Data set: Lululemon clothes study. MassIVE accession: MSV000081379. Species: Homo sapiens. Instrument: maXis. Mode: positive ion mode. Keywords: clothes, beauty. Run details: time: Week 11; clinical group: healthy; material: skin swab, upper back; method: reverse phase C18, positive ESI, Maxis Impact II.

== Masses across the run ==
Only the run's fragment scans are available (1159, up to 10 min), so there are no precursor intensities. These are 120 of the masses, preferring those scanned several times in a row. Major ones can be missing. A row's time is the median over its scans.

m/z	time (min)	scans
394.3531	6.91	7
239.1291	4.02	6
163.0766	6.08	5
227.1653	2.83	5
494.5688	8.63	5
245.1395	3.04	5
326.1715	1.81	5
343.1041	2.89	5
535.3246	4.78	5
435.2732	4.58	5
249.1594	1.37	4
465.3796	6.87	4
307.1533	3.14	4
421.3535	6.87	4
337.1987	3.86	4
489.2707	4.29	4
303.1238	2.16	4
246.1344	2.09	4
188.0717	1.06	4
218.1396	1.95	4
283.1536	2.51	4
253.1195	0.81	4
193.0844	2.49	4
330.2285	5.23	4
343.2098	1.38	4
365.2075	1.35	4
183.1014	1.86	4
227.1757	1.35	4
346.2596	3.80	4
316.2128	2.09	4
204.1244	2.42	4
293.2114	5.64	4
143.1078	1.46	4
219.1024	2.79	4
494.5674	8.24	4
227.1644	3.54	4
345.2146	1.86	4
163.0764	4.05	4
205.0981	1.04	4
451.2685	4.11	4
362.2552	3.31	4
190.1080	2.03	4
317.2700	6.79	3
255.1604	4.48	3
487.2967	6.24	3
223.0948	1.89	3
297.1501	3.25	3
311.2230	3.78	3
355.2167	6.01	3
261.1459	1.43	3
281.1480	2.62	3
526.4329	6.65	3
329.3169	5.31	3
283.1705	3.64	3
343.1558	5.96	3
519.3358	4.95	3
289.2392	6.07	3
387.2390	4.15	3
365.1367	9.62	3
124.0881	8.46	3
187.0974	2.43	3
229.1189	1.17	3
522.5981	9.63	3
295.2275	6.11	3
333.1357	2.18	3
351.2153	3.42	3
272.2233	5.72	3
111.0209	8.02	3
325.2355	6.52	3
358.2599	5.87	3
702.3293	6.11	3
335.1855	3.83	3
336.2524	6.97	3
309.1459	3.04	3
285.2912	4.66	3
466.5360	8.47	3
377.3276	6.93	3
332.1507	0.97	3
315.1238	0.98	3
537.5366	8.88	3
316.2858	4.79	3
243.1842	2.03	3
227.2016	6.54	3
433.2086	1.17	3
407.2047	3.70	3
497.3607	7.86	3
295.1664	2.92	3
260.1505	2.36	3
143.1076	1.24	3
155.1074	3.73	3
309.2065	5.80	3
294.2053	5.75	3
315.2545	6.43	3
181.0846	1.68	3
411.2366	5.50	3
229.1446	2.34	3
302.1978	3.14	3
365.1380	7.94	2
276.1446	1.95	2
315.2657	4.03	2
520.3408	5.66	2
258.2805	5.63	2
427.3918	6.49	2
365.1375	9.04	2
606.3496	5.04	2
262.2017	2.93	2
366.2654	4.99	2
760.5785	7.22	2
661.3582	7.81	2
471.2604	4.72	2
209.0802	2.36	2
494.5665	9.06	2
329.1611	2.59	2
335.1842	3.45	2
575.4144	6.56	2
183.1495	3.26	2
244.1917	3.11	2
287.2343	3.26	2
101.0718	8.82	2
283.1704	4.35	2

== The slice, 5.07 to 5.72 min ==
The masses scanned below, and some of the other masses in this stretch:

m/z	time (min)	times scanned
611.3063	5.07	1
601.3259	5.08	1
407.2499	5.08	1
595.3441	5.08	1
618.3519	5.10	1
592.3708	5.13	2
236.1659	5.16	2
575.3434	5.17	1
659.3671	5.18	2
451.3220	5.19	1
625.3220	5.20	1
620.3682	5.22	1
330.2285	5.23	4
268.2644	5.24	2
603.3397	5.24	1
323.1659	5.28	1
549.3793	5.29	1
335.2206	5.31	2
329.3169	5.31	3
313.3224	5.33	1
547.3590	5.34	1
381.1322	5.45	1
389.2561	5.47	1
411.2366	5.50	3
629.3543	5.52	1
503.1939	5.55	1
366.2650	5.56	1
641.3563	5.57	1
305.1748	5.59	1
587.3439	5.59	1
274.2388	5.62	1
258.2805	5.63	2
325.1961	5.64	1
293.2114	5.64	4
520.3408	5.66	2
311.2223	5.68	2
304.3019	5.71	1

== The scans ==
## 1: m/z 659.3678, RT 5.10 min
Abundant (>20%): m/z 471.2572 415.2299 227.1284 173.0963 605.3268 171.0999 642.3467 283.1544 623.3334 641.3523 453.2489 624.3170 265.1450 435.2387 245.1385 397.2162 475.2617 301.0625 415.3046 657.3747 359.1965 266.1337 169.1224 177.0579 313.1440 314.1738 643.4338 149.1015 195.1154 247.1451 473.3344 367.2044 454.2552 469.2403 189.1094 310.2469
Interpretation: Tentative composition C33H55O13+. A better scan would help confirm this.
Peaks:
  169.1224 C10H17O2+
  171.0999 C9H15O3+
  173.0963 C12H13O+
  195.1154 C15H15+
  227.1284 C12H19O4+
  245.1385 C12H21O5+
  265.1450 C15H21O4+
  283.1544 C15H23O5+
  313.1440 C19H21O4+
  359.1965 C25H27O2+
  415.2299 C21H35O8+
  435.2387 C24H35O7+
  453.2489 C24H37O8+
  469.2403 C24H37O9+
  471.2572 C24H39O9+
  605.3268 C33H49O10+ (3 H2O lost)
  641.3523 C33H53O12+ (H2O lost)

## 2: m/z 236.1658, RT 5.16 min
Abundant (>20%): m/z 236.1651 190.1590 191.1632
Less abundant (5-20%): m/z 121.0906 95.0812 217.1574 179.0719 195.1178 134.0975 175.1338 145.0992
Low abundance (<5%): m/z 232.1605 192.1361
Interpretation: Tentative composition C14H22NO2+. A better scan would help confirm this.
Peaks:
  134.0975 C9H12N+
  190.1590 C13H20N+ (CH2O2 lost)
  236.1651 precursor

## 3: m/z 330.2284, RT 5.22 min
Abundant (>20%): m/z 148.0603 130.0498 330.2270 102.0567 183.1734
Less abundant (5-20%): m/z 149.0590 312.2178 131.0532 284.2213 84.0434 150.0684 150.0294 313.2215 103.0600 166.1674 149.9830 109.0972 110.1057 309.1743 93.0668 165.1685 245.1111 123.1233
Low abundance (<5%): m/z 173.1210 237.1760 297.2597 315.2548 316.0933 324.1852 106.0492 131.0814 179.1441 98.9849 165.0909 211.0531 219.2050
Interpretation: Tentative composition C17H32NO5+.
Peaks:
  84.0434 C4H6NO+
  102.0567 C4H8NO2+
  106.0492 C3H8NO3+
  130.0498 C5H8NO3+
  148.0603 C5H10NO4+
  149.0590 C9H9O2+
  165.0909 C10H13O2+
  179.1441 C12H19O+
  183.1734 C12H23O+
  284.2213 C16H30NO3+ (CH2O2 lost)
  312.2178 C17H30NO4+ (H2O lost)
  330.2270 precursor

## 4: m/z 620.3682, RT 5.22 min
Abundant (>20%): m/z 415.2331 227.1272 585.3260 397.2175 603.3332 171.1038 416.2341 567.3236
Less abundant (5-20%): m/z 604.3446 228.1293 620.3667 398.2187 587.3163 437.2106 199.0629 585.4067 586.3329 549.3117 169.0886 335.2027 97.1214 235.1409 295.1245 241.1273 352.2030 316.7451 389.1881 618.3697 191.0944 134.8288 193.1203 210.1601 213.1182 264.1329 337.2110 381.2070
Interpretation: Tentative composition C30H54NO12+. A better scan would help confirm this.
Peaks:
  193.1203 C12H17O2+
  227.1272 C12H19O4+
  241.1273 C9H21O7+
  415.2331 C21H35O8+
  549.3117 C30H45O9+
  585.3260 C30H49O11+ (H2O + NH3 lost)
  603.3332 C30H51O12+ (NH3 lost)
  620.3667 precursor

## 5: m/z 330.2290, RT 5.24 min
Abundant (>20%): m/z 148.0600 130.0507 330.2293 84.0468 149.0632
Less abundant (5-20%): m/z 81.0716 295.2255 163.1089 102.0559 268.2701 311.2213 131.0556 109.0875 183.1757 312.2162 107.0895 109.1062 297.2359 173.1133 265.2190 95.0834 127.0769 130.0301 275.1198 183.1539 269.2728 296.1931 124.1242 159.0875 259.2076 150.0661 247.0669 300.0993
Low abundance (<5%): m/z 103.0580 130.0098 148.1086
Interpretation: Tentatively glutamate dodecanoic acid, CCCCCCCCCCCC(=O)NC(CCC(=O)O)C(=O)O or a related isomer (C17H31NO5, [M+H]+).
Peaks:
  81.0716 C6H9+
  102.0559 C4H8NO2+
  127.0769 C7H11O2+
  130.0507 C5H8NO3+
  148.0600 C5H10NO4+
  183.1757 C12H23O+
  312.2162 C17H30NO4+ (H2O lost)
  330.2293 precursor

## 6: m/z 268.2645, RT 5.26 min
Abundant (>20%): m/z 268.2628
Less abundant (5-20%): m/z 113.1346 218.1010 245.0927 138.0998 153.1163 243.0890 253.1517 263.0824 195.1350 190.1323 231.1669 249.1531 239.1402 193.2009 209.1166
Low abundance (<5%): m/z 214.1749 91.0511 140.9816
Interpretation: Tentative composition C17H34NO+. A better scan would help confirm this.

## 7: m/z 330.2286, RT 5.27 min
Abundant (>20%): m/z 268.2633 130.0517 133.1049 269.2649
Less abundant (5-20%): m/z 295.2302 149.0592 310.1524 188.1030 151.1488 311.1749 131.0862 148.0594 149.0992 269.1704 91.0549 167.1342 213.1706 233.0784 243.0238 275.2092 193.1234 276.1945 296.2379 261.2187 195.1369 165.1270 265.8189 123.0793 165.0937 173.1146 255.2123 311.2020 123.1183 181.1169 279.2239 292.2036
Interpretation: Composition C17H32NO5+; not identified further. A better scan would help confirm this. Much of the strong signal is not assigned to this ion.

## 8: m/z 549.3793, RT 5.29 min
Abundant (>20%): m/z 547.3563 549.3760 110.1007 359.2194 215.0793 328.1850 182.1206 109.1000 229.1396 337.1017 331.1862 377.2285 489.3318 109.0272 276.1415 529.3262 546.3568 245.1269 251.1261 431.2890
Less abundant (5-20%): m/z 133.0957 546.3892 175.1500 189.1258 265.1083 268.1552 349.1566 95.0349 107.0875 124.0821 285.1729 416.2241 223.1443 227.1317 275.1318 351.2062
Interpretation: By mass alone: 133.0957 C5H13N2O2+, 107.0875 C8H11+. No formula scored well. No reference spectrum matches.

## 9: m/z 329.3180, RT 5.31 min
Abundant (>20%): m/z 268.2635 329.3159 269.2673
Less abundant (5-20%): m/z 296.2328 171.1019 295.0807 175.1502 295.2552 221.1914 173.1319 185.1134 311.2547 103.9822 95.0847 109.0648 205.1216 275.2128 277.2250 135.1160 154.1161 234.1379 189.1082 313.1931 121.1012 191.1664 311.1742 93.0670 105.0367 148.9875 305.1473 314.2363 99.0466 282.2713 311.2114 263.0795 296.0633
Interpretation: C19H41N2O2+; most likely C19H40N2O2 as [M+H]+. No structure assigned. A better scan would help confirm this.
Possible structures for C19H40N2O2 [M+H]+ (probability):
  0.33 N,N-dimethyl-3-(tetradecanoylamino)propan-1-amine oxide, CCCCCCCCCCCCCC(=O)NCCC[N+](C)(C)[O-]
  0.03 6-(2-hydroxyethylamino)-N-undecylhexanamide, CCCCCCCCCCCNC(=O)CCCCCNCCO
  0.64 not listed
Peaks:
  93.0670 C2H9N2O2+
  95.0847 C7H11+
  109.0648 C7H9O+
  121.1012 C9H13+
  135.1160 C10H15+
  173.1319 C13H17+
  175.1502 C13H19+
  268.2635 C17H34NO+ (C2H7NO lost)
  329.3159 precursor

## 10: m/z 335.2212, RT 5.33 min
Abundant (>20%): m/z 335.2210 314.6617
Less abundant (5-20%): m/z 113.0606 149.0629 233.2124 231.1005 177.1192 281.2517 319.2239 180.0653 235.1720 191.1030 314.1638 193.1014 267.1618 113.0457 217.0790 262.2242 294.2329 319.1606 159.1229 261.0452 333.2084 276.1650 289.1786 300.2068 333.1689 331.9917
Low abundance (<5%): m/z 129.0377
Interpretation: Tentative composition C18H32NaO4+. Another ion of the same compound would help confirm this.

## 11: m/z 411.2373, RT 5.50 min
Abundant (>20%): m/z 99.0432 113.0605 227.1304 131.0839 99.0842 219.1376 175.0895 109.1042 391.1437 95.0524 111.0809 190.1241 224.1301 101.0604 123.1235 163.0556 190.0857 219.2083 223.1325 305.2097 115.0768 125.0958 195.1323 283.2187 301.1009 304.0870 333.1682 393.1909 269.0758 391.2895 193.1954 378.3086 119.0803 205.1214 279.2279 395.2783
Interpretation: Tentative composition C20H36NaO7+. Another ion of the same compound would help confirm this.

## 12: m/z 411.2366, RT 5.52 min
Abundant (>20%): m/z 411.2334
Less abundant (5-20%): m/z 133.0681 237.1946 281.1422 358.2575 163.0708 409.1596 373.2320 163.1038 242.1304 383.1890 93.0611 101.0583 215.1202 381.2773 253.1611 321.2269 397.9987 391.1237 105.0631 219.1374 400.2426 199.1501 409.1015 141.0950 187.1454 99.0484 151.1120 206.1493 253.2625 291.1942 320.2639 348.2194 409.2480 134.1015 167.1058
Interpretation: Tentative composition C20H36NaO7+. Another ion of the same compound would help confirm this.

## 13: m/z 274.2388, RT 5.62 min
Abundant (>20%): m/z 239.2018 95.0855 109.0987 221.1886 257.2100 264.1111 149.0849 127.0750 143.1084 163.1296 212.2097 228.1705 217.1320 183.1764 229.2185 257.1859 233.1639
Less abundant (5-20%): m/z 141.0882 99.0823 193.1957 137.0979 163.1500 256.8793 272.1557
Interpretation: Tentative composition C15H32NO3+. Another ion of the same compound would help confirm this.
Peaks:
  95.0855 C7H11+
  99.0823 C6H11O+
  127.0750 C7H11O2+
  137.0979 C9H13O+
  143.1084 C8H15O2+
  163.1500 C12H19+
  183.1764 C12H23O+ (C3H9NO2 lost)
  193.1957 C14H25+
  221.1886 C15H25O+ (2 H2O + NH3 lost)
  229.2185 C14H29O2+ (CH3NO lost)
  239.2018 C15H27O2+ (H2O + NH3 lost)
  257.2100 C15H29O3+ (NH3 lost)

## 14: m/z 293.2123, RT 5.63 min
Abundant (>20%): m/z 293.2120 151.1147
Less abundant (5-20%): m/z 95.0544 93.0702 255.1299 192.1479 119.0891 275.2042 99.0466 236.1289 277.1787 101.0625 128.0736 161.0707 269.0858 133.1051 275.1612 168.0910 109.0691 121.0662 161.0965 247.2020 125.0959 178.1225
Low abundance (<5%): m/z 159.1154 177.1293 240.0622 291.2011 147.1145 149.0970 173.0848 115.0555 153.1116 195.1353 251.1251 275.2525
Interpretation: Tentative composition C18H29O3+. A better scan would help confirm this.

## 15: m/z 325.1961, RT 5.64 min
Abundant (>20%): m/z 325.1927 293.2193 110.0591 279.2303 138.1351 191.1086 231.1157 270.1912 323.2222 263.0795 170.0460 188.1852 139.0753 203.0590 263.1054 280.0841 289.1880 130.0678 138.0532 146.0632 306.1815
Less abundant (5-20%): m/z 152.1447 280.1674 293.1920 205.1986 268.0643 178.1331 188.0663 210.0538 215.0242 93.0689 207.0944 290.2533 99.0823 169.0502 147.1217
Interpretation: By mass alone: 152.1447 C10H18N+, 99.0823 C6H11O+. No formula scored well. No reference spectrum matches.

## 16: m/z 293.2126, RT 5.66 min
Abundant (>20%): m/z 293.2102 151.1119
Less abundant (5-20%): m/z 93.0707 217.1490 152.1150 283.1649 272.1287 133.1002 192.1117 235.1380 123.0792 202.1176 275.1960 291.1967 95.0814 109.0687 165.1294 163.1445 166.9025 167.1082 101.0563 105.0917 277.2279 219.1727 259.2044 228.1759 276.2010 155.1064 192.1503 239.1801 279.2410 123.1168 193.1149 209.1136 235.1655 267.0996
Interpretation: Tentative composition C18H29O3+. A better scan would help confirm this.

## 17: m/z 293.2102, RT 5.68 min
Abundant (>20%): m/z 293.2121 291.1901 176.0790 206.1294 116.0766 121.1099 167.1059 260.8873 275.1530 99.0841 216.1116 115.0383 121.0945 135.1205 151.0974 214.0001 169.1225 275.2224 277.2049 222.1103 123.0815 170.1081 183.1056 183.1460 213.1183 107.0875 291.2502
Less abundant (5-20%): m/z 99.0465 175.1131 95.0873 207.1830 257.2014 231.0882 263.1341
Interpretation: Tentative composition C18H29O3+. A better scan would help confirm this. Much of the strong signal is not assigned to this ion.

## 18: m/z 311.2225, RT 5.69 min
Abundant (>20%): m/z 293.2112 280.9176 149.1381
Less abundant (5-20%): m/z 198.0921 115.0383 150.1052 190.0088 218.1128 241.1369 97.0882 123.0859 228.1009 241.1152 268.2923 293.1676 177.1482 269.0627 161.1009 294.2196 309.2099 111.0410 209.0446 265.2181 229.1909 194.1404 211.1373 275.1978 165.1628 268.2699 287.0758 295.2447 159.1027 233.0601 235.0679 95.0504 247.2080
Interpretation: Tentative composition C18H31O4+. Much of the strong signal is not assigned to this ion.

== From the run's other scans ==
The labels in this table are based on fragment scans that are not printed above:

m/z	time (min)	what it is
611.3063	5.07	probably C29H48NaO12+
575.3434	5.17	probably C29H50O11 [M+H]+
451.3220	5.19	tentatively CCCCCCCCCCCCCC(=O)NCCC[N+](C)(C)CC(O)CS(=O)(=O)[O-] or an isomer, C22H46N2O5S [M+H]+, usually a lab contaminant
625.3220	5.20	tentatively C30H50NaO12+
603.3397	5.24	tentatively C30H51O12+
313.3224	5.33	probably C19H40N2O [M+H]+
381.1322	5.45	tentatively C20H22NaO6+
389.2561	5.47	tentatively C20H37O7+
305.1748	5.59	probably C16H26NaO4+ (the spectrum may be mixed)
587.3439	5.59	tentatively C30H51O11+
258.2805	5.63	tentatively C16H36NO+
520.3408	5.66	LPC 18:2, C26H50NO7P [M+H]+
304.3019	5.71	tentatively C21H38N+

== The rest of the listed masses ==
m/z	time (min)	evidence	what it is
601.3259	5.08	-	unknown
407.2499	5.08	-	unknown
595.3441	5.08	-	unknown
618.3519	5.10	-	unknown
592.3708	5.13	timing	probably [M+NH4]+ of the molecule that gives 575.3434 (C29H50O11)
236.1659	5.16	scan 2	tentatively C14H22NO2+
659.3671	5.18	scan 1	tentatively C33H55O13+
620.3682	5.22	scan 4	tentatively C30H54NO12+
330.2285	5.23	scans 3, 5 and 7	tentatively glutamate dodecanoic acid or an isomer, C17H31NO5 [M+H]+
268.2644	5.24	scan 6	tentatively C17H34NO+
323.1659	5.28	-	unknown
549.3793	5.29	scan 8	unknown
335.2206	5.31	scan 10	tentatively C18H32NaO4+
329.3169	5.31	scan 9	probably C19H40N2O2 [M+H]+
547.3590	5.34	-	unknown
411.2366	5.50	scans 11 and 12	tentatively C20H36NaO7+
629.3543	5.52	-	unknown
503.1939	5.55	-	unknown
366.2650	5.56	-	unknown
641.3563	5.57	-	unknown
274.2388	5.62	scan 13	tentatively C15H32NO3+
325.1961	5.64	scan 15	unknown
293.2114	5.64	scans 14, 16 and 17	tentatively C18H29O3+
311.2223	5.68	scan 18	tentatively C18H31O4+ (the spectrum may be mixed)

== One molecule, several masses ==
- At 5.17 min, 2 masses probably come from one molecule, C29H50O11: 575.3434 [M+H]+ and 592.3708 [M+NH4]+.